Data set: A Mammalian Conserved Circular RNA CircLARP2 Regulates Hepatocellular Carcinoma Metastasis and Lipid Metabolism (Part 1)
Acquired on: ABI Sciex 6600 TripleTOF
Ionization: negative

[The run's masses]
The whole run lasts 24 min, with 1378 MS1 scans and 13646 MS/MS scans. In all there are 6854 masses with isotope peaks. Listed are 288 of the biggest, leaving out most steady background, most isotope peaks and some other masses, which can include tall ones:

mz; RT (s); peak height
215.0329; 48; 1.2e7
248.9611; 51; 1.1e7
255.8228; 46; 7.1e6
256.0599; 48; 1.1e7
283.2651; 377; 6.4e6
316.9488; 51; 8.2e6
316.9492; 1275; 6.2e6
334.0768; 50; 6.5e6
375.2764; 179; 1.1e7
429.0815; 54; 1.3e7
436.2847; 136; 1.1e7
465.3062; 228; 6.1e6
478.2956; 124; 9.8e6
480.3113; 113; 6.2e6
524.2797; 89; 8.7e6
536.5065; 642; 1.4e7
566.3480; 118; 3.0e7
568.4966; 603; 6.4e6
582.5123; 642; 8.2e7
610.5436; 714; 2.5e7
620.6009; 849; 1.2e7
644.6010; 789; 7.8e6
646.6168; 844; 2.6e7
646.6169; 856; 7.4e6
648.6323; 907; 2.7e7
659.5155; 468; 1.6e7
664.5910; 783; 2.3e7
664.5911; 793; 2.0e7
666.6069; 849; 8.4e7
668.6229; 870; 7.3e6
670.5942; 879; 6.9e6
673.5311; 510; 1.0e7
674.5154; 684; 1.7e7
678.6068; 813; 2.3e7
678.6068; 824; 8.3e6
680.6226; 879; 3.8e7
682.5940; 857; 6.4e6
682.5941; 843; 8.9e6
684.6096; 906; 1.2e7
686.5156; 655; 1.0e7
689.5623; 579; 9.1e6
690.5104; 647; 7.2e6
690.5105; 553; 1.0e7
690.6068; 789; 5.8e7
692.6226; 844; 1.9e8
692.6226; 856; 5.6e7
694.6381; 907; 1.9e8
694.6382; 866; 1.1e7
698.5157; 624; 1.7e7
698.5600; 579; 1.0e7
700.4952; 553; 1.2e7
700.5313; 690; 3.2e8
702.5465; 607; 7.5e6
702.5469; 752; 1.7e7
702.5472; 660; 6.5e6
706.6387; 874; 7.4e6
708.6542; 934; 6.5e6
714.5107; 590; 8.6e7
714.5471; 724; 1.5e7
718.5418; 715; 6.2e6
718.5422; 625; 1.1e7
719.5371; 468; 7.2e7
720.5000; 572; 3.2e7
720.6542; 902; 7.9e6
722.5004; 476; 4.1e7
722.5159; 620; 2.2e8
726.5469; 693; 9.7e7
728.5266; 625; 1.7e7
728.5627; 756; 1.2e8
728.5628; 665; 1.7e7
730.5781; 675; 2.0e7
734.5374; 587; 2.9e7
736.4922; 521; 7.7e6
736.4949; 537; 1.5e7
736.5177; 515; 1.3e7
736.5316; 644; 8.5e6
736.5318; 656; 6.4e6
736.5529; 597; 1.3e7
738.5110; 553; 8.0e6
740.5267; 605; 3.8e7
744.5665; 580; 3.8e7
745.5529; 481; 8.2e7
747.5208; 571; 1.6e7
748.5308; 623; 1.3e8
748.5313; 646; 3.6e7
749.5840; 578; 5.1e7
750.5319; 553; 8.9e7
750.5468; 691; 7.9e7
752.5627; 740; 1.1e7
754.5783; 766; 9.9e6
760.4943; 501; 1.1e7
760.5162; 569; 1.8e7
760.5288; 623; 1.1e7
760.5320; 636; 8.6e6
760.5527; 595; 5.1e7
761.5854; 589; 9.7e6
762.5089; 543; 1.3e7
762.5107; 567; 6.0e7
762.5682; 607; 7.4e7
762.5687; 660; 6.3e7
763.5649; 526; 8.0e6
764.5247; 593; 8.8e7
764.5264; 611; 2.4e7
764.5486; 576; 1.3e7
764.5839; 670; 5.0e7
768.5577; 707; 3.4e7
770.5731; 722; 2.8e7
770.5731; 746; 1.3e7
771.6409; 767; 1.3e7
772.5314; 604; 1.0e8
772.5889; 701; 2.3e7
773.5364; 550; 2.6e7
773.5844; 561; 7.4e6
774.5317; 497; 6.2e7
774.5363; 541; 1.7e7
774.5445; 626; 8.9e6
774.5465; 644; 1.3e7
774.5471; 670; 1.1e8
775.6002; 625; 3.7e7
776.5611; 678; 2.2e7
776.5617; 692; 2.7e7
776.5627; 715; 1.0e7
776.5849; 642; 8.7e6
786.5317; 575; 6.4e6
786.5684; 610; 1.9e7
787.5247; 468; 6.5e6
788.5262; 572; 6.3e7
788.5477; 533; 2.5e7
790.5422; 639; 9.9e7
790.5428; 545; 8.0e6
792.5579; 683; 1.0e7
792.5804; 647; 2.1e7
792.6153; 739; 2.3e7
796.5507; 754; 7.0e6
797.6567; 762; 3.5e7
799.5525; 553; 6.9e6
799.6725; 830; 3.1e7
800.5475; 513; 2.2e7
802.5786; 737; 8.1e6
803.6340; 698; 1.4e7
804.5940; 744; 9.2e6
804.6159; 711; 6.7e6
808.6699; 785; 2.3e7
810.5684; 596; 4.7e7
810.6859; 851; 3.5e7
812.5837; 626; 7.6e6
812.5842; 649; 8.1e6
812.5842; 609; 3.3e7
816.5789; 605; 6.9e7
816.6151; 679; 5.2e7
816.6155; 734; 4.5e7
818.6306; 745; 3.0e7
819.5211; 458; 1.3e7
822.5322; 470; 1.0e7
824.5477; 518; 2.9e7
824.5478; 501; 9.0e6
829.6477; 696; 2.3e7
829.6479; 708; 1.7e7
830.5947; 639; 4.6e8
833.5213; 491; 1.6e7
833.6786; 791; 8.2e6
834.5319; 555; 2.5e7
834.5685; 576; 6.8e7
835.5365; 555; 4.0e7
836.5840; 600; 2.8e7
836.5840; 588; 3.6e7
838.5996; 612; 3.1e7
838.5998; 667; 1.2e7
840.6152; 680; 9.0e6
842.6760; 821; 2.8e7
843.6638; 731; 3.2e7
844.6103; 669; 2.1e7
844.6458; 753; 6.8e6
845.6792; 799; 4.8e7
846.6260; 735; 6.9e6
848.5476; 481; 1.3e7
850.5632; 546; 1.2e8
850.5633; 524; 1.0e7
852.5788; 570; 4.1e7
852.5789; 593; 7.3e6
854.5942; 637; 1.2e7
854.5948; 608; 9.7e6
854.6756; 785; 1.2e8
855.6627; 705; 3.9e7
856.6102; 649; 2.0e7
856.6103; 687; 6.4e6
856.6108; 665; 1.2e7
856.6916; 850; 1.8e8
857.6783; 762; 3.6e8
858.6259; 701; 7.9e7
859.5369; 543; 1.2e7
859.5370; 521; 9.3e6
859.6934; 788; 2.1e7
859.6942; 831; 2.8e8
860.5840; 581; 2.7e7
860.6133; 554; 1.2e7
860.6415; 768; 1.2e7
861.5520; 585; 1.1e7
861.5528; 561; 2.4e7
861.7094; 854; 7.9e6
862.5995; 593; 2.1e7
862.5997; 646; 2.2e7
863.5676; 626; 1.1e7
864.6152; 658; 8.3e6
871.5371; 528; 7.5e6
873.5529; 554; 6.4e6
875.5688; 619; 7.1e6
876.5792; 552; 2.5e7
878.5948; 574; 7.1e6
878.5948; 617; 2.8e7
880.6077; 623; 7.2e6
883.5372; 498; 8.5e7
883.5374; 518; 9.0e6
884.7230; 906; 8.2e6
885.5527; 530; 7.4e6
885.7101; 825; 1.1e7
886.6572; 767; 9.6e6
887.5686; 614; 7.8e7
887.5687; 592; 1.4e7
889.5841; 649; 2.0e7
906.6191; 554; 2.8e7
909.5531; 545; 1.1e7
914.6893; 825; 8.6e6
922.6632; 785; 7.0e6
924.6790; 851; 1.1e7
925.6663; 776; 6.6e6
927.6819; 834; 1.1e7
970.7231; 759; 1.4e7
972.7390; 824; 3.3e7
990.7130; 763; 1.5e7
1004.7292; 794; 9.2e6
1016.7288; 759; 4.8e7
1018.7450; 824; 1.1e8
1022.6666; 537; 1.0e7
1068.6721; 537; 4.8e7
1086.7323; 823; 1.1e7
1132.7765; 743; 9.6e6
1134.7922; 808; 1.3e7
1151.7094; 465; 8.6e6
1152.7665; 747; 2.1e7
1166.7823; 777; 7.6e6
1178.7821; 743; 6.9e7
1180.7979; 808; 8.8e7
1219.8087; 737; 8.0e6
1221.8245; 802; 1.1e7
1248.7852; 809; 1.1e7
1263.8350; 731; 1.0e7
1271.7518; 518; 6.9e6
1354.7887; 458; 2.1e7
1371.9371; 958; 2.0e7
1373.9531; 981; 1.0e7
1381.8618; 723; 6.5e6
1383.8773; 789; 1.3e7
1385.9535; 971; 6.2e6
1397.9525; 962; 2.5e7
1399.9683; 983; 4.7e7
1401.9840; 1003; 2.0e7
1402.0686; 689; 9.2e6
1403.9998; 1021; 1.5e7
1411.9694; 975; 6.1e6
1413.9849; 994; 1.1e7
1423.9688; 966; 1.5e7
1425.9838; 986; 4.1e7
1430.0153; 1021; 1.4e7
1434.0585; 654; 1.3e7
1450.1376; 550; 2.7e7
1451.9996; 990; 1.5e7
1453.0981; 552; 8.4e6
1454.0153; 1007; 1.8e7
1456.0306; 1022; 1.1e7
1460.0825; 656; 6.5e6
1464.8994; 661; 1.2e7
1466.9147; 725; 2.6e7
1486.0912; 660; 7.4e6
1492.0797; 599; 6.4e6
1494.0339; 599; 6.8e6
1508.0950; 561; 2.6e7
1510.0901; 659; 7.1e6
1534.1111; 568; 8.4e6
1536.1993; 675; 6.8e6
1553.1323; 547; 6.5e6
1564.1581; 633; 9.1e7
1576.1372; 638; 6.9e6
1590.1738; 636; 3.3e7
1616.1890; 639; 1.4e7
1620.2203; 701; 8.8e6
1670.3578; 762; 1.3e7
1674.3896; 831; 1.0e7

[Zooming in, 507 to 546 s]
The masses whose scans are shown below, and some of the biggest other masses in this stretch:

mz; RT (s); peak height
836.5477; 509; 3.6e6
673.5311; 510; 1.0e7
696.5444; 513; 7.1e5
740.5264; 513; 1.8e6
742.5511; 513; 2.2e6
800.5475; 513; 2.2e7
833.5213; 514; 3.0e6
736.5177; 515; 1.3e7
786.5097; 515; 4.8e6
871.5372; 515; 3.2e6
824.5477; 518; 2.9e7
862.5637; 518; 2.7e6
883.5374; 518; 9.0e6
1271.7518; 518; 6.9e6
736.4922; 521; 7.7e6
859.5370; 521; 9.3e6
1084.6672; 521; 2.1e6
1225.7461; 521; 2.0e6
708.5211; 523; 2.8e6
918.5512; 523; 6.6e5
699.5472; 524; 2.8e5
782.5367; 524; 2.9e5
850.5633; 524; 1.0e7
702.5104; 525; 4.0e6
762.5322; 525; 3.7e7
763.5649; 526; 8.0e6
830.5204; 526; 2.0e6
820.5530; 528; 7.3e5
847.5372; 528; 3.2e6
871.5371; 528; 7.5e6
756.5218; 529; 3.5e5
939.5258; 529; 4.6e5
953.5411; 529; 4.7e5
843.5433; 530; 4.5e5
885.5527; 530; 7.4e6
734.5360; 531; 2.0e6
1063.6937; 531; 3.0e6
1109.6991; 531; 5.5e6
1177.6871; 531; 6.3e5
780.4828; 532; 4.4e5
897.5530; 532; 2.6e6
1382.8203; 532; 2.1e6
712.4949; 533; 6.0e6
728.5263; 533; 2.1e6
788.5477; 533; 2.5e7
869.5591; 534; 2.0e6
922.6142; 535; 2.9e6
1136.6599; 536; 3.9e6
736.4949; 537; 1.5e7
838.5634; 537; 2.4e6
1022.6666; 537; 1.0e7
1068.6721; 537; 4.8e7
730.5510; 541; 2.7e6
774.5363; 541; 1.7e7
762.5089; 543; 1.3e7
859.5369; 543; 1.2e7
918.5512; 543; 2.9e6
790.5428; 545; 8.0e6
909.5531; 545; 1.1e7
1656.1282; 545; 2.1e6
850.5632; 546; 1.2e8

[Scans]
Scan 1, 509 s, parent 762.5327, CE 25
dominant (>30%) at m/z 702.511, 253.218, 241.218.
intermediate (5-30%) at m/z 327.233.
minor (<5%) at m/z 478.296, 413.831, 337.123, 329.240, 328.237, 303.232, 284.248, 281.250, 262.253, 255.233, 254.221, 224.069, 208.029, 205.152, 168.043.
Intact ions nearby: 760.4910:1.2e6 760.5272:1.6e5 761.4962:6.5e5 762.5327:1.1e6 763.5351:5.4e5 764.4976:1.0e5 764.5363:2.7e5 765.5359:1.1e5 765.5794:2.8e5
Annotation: Lipid: PC 15:0_16:1 (C39H76NO8P, [M+HCOO]-).
Fragment ions:
- m/z 702.511 C38H73NO8P- loss of C2H4O2
- m/z 327.233 C22H31O2-
- m/z 281.250 C18H33O2-
- m/z 253.218 C16H29O2-
- m/z 241.218 C15H29O2-

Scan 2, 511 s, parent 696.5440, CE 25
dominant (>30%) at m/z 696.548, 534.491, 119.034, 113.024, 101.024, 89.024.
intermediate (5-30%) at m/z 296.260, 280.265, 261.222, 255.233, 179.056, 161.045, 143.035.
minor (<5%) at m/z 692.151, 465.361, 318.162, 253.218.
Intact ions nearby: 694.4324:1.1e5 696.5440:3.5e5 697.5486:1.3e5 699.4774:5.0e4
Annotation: Lipid HexCer 34:2;O2 (C40H75NO8, [M-H]-); chains and positions are not fixed. Estimated probability 0.99.
Fragment ions:
- m/z 696.548 C40H74NO8- precursor
- m/z 534.491 C34H64NO3- loss of C6H10O5
- m/z 465.361 C28H49O5-
- m/z 296.260 C18H34NO2-
- m/z 280.265 C18H34NO-
- m/z 255.233 C16H31O2-
- m/z 253.218 C16H29O2-
- m/z 179.056 C6H11O6-
- m/z 143.035 C6H7O4-
- m/z 119.034 C4H7O4-
- m/z 113.024 C5H5O3-

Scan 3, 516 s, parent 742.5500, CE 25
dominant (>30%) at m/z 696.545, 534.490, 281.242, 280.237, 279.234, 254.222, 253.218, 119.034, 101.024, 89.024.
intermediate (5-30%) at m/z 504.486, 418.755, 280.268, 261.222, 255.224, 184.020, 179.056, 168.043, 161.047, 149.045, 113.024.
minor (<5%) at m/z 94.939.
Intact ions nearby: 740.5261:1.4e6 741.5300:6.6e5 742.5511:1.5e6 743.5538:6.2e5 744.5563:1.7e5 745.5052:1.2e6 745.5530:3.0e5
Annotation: Elutes with scan 2, and the two masses fit one molecule, C40H75NO8, as [M-H]- there and [M+HCOO]- here. The ion is then C41H76NO10-.

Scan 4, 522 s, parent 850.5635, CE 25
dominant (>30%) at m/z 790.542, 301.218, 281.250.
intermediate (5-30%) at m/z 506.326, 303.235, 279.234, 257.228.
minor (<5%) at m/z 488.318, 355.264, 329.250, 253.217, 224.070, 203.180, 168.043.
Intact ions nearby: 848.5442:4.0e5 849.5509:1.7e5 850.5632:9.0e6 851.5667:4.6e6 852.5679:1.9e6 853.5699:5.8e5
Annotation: phosphatidylcholine; PC 18:1_20:5; C46H80NO8P; [M+HCOO]-. Chain lengths come from the fragments; sn-positions and double-bond positions are open.
Fragment ions:
- m/z 790.542 C45H77NO8P- loss of C2H4O2
- m/z 506.326 C25H49NO7P-
- m/z 303.235 C20H31O2-
- m/z 301.218 C20H29O2-
- m/z 281.250 C18H33O2-
- m/z 279.234 C18H31O2-
- m/z 257.228 C19H29-

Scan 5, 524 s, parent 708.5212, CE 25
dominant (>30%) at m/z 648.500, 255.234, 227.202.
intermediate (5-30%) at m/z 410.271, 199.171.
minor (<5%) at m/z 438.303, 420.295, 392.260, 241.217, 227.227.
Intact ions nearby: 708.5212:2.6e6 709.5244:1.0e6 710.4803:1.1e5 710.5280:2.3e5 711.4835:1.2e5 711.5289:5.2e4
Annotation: A weak lead: PC O-28:0, C36H74NO7P, [M+HCOO]-. Estimated probability 0.55.
Fragment ions:
- m/z 648.500 C35H71NO7P- loss of C2H4O2
- m/z 255.234 C16H31O2-
- m/z 227.202 C14H27O2-
- m/z 199.171 C12H23O2-

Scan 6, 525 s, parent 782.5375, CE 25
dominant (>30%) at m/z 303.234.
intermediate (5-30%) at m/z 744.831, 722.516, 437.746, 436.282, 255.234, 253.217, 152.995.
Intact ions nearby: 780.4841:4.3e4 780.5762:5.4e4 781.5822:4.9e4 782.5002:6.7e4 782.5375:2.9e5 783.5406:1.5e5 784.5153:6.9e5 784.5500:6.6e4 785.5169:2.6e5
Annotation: Tentative composition C43H77NO9P-. Estimated probability 0.74. Class: Glycerophospholipids.
Fragment ions:
- m/z 722.516 C41H73NO7P- loss of C2H4O2
- m/z 303.234 C20H31O2-
- m/z 255.234 C16H31O2-
- m/z 253.217 C16H29O2-
- m/z 152.995 C3H6O5P-

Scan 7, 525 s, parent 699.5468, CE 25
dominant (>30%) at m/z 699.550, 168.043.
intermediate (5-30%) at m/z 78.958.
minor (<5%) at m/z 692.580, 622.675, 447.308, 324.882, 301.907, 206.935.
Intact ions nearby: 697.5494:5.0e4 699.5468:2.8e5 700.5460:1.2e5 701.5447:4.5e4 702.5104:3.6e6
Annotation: C39H76N2O6P-; most likely C39H77N2O6P as [M-H]-. No structure assigned. Estimated probability 0.74. Class: Sphingolipids.
Fragment ions:
- m/z 699.550 C39H76N2O6P- precursor
- m/z 168.043 C4H11NO4P-

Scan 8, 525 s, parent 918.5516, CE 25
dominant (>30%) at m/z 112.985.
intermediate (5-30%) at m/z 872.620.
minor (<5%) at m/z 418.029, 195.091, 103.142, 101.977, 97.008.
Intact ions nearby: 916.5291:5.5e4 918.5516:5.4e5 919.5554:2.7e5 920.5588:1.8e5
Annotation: Comes out with scan 4, and the two masses fit one molecule, C46H80NO8P, as [M+HCOO]- there and [M+HCOO+HCOONa]- here. That would make the ion C48H82NNaO12P-.

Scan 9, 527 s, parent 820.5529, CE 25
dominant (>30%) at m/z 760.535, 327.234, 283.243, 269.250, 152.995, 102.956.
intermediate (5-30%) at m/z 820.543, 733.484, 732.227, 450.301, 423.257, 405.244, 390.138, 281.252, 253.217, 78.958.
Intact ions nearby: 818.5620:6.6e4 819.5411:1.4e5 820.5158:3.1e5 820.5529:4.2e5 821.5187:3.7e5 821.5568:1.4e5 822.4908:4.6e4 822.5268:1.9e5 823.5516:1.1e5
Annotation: Tentative composition C46H79NO9P-.
Fragment ions:
- m/z 820.543 C46H79NO9P- precursor
- m/z 733.484 C42H70O8P- loss of C4H9NO
- m/z 450.301 C22H45NO6P-
- m/z 423.257 C23H38NO4P-•
- m/z 405.244 C27H33O3-
- m/z 327.234 C22H31O2-
- m/z 269.250 C17H33O2-
- m/z 253.217 C16H29O2-
- m/z 152.995 C3H6O5P-

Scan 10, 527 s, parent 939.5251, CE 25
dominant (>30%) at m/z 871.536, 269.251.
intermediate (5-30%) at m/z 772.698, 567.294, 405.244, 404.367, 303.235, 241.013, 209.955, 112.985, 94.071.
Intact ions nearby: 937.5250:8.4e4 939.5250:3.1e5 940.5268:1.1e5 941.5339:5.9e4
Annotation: A weak lead: PI 37:4, C46H81O13P, [M-H+HCOONa]-. Another ion of the same compound would help confirm this. Estimated probability 0.55.
Fragment ions:
- m/z 405.244 C27H33O3-

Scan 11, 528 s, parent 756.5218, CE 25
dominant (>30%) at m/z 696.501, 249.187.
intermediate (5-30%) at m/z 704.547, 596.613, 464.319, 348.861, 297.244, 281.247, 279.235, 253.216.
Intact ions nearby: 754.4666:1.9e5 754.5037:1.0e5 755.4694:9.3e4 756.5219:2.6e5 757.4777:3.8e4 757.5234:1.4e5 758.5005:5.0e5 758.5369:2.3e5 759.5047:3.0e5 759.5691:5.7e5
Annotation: A weak lead: PC O-32:4, C40H74NO7P, [M+HCOO]-. Estimated probability 0.55.
Fragment ions:
- m/z 696.501 C39H71NO7P- loss of C2H4O2
- m/z 297.244 C18H33O3-
- m/z 279.235 C18H31O2-
- m/z 249.187 C16H25O2-

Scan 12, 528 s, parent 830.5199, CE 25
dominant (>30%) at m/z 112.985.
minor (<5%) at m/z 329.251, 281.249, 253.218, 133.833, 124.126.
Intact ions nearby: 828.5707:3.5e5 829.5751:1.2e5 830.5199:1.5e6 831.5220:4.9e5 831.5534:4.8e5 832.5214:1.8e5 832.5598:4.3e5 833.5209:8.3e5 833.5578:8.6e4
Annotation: This mass peaks at the same time as that of scan 1, and together they fit one molecule, C39H76NO8P, as [M+HCOO]- there and [M+HCOO+HCOONa]- here. Without that clue: Tentative composition C43H77NO12P-. Another ion of the same compound would help confirm this. Much of the strong signal is not assigned to this ion.

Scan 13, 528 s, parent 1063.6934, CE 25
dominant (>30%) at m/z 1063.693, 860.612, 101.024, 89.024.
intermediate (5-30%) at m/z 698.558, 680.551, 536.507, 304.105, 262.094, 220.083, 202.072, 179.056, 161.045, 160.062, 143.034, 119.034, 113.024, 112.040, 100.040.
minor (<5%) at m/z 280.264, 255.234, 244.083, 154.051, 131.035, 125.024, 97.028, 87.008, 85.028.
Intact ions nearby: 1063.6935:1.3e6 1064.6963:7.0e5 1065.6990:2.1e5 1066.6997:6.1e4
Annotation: Ion formula C54H99N2O18-; adduct and structure open.

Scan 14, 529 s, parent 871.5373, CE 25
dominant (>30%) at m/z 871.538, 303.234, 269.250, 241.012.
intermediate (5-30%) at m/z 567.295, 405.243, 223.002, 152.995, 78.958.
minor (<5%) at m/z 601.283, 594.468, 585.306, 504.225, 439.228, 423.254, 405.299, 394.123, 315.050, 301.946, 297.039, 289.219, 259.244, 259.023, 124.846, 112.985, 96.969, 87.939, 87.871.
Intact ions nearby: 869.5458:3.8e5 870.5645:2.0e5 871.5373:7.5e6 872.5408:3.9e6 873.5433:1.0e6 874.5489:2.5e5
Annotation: Comes out with scan 10, and the two masses fit one molecule, C46H81O13P, as [M-H+HCOONa]- there and [M-H]- here. Lipid: PI 17:0_20:4 (C46H81O13P, [M-H]-).
Fragment ions:
- m/z 871.538 C46H80O13P- precursor
- m/z 585.306 C26H50O12P-
- m/z 567.295 C26H48O11P-
- m/z 405.243 C20H38O6P-
- m/z 315.050 C9H16O10P-
- m/z 303.234 C20H31O2-
- m/z 297.039 C9H14O9P-
- m/z 269.250 C17H33O2-
- m/z 259.244 C19H31-
- m/z 259.023 C6H12O9P-
- m/z 241.012 C6H10O8P-
- m/z 223.002 C6H8O7P-

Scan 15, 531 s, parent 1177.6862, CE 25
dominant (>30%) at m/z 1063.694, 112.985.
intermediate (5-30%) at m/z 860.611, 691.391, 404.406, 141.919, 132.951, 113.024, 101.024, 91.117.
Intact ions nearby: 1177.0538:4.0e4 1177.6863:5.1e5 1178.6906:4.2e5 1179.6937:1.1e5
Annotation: Appears at about the same time as scan 13, and the two masses fit one molecule, C54H100N2O18, as [M-H]- there and [M+CF3COO]- here. Going by this scan only: Tentative composition C56H102N2NaO22-. Another ion of the same compound would help confirm this. Estimated probability 0.82.
Fragment ions:
- m/z 112.985 C2H2NaO4-

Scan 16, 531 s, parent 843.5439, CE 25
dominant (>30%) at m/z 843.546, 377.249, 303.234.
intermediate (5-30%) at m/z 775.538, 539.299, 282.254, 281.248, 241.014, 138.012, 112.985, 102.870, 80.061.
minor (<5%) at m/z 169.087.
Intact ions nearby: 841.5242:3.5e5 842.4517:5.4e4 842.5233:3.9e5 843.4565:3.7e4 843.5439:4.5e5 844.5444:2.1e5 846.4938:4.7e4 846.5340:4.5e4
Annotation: Ion formula C45H80O12P-; adduct and structure open.

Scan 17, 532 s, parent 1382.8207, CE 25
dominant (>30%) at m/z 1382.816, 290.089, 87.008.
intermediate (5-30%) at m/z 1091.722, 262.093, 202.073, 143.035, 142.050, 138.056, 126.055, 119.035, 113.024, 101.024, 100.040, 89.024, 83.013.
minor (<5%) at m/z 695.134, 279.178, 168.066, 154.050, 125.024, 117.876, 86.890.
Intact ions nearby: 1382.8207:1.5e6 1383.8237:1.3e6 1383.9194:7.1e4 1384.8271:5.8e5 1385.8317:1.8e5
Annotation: C67H120N3O26-; most likely C67H121N3O26 as [M-H]-. No structure assigned. Estimated probability 0.97. Class: Sphingolipids.
Fragment ions:
- m/z 1382.816 C67H120N3O26- precursor
- m/z 290.089 C11H16NO8-
- m/z 262.093 C10H16NO7-
- m/z 202.073 C8H12NO5-
- m/z 168.066 C8H10NO3-
- m/z 143.035 C6H7O4-
- m/z 138.056 C7H8NO2-
- m/z 119.035 C4H7O4-

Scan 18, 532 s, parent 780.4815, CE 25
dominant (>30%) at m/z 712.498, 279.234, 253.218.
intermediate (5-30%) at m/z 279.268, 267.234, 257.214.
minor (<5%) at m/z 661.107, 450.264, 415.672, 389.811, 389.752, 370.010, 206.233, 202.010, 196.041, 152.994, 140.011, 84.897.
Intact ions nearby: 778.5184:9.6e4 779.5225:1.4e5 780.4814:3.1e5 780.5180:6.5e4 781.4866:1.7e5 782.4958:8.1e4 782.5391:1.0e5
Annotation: Probably PS 34:2, C40H74NO10P, as [M+Na-2H]-. Another ion of the same compound would help confirm this. Estimated probability 0.83.
Fragment ions:
- m/z 450.264 C21H41NO7P-
- m/z 279.268 C17H36NaO-
- m/z 279.234 C18H31O2-
- m/z 267.234 C17H31O2-
- m/z 257.214 C15H29O3-
- m/z 253.218 C16H29O2-
- m/z 152.994 CH7NaO5P-

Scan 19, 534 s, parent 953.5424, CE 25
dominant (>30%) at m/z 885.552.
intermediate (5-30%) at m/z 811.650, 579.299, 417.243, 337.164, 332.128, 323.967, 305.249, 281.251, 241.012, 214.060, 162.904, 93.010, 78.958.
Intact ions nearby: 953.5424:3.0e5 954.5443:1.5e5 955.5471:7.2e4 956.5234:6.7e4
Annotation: Elutes with scan 14, and together they fit one molecule, C46H81O13P, as [M-H]- there and [M-H+CH3COONa]- here. Going by this scan only: A weak lead: PI 38:4, C47H83O13P, [M-H+HCOONa]-. Another ion of the same compound would help confirm this. Estimated probability 0.54.
Fragment ions:
- m/z 337.164 C16H26NaO6-
- m/z 305.249 C20H33O2-

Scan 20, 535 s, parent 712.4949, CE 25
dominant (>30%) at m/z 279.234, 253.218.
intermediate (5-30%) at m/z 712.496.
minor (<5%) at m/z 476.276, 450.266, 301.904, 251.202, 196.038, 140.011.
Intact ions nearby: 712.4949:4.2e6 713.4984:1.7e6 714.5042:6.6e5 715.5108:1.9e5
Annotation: [M-H]- of PE 16:1_18:2, C39H72NO8P (rule-based lipid annotation).
Fragment ions:
- m/z 712.496 C39H71NO8P- precursor
- m/z 279.234 C18H31O2-
- m/z 253.218 C16H29O2-

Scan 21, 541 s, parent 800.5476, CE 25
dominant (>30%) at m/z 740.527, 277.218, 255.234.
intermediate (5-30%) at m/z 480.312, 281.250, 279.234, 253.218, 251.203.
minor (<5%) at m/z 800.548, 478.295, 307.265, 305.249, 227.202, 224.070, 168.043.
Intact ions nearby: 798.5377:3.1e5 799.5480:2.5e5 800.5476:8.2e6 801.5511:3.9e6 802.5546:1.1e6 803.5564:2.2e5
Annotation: PC 34:3, C42H78NO8P, [M+HCOO]-; phosphatidylcholine by its class-specific fragments.
Fragment ions:
- m/z 800.548 C43H79NO10P- precursor
- m/z 740.527 C41H75NO8P- loss of C2H4O2
- m/z 480.312 C23H47NO7P-
- m/z 281.250 C18H33O2-
- m/z 279.234 C18H31O2-
- m/z 277.218 C18H29O2-
- m/z 255.234 C16H31O2-
- m/z 253.218 C16H29O2-
- m/z 251.203 C16H27O2-

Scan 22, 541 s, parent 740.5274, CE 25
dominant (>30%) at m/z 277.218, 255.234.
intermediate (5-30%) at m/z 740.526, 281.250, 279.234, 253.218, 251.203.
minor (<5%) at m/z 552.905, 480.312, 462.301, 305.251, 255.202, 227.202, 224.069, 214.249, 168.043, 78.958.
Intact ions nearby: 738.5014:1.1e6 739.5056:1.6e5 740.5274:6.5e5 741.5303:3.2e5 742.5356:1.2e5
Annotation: Appears at about the same time as scan 21, whose fragments include this mass, so it may be a piece broken off in the ion source. Without that clue: C41H75NO8P-; most likely C41H76NO8P as [M-H]-. No structure assigned. Estimated probability 0.99. Class: Glycerophospholipids.
Fragment ions:
- m/z 740.526 C41H75NO8P- precursor
- m/z 480.312 C23H47NO7P-
- m/z 281.250 C18H33O2-
- m/z 279.234 C18H31O2-
- m/z 277.218 C18H29O2-
- m/z 255.234 C16H31O2-
- m/z 253.218 C16H29O2-
- m/z 251.203 C16H27O2-
- m/z 168.043 C4H11NO4P-
Structure candidates for C41H76NO8P [M-H]-, most likely first:
- 0.13 CCCCCC=CCC=CCCCCCCCC(=O)OCC(COP(=O)(O)OCCN(C)C)OC(=O)CCCCCCCC=CCCCCCC
- 0.05 CCCCCC=CCC=CCCCCCCCC(=O)OC(COC(=O)CCCCCCCC=CCCCCCC)COP(=O)(O)OCCN(C)C
- 0.82 something else

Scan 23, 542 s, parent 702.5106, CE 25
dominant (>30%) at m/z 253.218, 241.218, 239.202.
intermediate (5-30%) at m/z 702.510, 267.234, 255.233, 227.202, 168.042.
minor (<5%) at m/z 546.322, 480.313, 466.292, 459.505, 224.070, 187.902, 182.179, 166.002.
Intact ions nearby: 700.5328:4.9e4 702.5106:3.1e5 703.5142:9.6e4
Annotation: This mass peaks at the same time as that of scan 1, which has this ion among its fragments, so it may be a piece formed before the scan. From this scan alone: C38H73NO8P-; most likely C38H74NO8P as [M-H]-. No structure assigned. Estimated probability 0.99. Class: Glycerophospholipids.
Fragment ions:
- m/z 702.510 C38H73NO8P- precursor
- m/z 267.234 C17H31O2-
- m/z 255.233 C16H31O2-
- m/z 253.218 C16H29O2-
- m/z 241.218 C15H29O2-
- m/z 239.202 C15H27O2-
- m/z 227.202 C14H27O2-
Structure candidates for C38H74NO8P [M-H]-, most likely first:
- 0.19 CCCCCCC=CCCCCCCCC(=O)OC(COC(=O)CCCCCCCCCCCCCC)COP(=O)(O)OCCN(C)C
- 0.11 CCCCCCC=CCCCCCCCC(=O)OCC(COP(=O)(O)OCCN(C)C)OC(=O)CCCCCCCCCCCCCC
- 0.70 something else

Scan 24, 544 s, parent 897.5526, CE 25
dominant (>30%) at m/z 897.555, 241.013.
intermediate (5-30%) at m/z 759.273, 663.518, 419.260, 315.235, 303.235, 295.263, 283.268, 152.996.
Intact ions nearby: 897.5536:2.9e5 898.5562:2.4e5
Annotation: C48H82O13P-; most likely C48H83O13P as [M-H]-. No structure assigned. Estimated probability 0.93. Class: Glycerophospholipids.
Fragment ions:
- m/z 897.555 C48H82O13P- precursor
- m/z 663.518 C47H67O2-
- m/z 419.260 C28H35O3-
- m/z 241.013 C6H10O8P-
- m/z 152.996 C3H6O5P-

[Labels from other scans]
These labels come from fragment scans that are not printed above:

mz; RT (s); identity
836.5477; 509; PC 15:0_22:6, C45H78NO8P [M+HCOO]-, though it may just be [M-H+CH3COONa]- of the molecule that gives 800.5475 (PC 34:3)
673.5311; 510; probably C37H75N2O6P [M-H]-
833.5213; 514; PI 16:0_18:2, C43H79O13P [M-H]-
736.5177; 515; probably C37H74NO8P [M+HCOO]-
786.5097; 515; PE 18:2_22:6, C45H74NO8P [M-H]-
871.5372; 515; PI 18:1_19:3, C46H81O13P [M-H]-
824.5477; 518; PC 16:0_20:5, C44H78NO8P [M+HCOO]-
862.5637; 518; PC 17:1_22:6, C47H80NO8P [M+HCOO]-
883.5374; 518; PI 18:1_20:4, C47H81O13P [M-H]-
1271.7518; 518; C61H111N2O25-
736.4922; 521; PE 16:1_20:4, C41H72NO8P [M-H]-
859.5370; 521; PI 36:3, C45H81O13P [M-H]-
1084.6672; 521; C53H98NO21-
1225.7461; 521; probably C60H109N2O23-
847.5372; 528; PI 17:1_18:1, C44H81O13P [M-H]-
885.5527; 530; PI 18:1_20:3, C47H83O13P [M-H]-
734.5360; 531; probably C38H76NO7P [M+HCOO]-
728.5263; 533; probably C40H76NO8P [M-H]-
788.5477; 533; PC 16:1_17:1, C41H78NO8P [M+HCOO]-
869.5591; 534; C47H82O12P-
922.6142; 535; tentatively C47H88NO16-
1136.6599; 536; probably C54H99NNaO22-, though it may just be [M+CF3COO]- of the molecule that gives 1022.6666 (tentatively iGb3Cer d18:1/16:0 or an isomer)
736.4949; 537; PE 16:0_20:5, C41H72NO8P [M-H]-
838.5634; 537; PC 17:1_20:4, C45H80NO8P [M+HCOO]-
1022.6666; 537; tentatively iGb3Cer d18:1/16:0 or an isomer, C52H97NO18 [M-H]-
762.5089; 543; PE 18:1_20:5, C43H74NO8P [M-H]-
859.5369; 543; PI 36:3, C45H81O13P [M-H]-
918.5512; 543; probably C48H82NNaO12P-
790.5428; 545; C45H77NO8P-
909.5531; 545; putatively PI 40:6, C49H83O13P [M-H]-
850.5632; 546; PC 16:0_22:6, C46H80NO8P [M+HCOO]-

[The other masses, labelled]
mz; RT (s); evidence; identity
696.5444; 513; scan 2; HexCer 34:2;O2, C40H75NO8 [M-H]-
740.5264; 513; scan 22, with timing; C41H75NO8P-, probably an in-source fragment of the molecule that gives 800.5475 (PC 34:3)
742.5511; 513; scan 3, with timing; probably [M+HCOO]- of the molecule that gives 696.5444 (HexCer 34:2;O2)
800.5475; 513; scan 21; PC 34:3, C42H78NO8P [M+HCOO]-
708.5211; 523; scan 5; tentatively PC O-28:0, C36H74NO7P [M+HCOO]-
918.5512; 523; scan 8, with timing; probably [M+HCOO+HCOONa]- of the molecule that gives 850.5633 (PC 18:1_20:5)
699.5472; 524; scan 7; probably C39H77N2O6P [M-H]-
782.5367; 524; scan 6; tentatively C43H77NO9P-
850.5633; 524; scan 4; PC 18:1_20:5, C46H80NO8P [M+HCOO]-
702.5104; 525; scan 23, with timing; C38H73NO8P-, probably an in-source fragment of the molecule that gives 762.5322 (PC 15:0_16:1)
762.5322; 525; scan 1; PC 15:0_16:1, C39H76NO8P [M+HCOO]-
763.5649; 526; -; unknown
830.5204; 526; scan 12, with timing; tentatively C43H77NO12P- (the spectrum may be mixed), though it may just be [M+HCOO+HCOONa]- of the molecule that gives 762.5322 (PC 15:0_16:1)
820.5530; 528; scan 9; tentatively C46H79NO9P-
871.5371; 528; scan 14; PI 17:0_20:4, C46H81O13P [M-H]-
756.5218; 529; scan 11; tentatively PC O-32:4, C40H74NO7P [M+HCOO]-
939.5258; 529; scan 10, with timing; probably [M-H+HCOONa]- of the molecule that gives 871.5371 (PI 17:0_20:4)
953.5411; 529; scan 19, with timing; tentatively PI 38:4, C47H83O13P [M-H+HCOONa]-, though it may just be [M-H+CH3COONa]- of the molecule that gives 871.5371 (PI 17:0_20:4)
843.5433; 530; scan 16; probably C45H80O12P-
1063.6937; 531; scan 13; probably C54H99N2O18-, which with 1109.6991 fits [M-H]- of C54H100N2O18
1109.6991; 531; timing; probably [M+HCOO]- of the molecule that gives 1063.6937 (C54H100N2O18)
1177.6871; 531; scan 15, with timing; tentatively C56H102N2NaO22-, though it may just be [M+CF3COO]- of the molecule that gives 1063.6937 (C54H100N2O18)
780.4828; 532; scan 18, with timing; likely PS 34:2, C40H74NO10P [M+Na-2H]-, though it may just be [M-H+HCOONa]- of the molecule that gives 712.4949 (PE 16:1_18:2)
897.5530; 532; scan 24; probably C48H83O13P [M-H]-
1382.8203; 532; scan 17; probably C67H121N3O26 [M-H]-
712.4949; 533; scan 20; PE 16:1_18:2, C39H72NO8P [M-H]-
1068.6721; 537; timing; probably [M+HCOO]- of the molecule that gives 1022.6666 (tentatively iGb3Cer d18:1/16:0 or an isomer)
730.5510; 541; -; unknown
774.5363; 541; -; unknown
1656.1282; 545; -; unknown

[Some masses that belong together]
- At 513 s, 2 masses probably come from one molecule, PC 34:3 (C42H78NO8P): 800.5475 [M+HCOO]- and 740.5264 fragment.
- At 513 s, 2 masses probably come from one molecule, HexCer 34:2;O2 (C40H75NO8): 696.5444 [M-H]- and 742.5511 [M+HCOO]-.
- At 524 s, 2 masses probably come from one molecule, PC 18:1_20:5 (C46H80NO8P): 850.5633 [M+HCOO]- and 918.5512 [M+HCOO+HCOONa]-.
- At 525 s, 2 masses probably come from one molecule, PC 15:0_16:1 (C39H76NO8P): 762.5322 [M+HCOO]- and 702.5104 fragment.
- At 528 s, 2 masses probably come from one molecule, PI 17:0_20:4 (C46H81O13P): 871.5371 [M-H]- and 939.5258 [M-H+HCOONa]-.
- At 531 s, 2 masses probably come from one molecule, C54H100N2O18: 1063.6937 [M-H]- and 1109.6991 [M+HCOO]-.
- At 537 s, 2 masses probably come from one molecule, tentatively iGb3Cer d18:1/16:0 or an isomer (C52H97NO18): 1022.6666 [M-H]- and 1068.6721 [M+HCOO]-.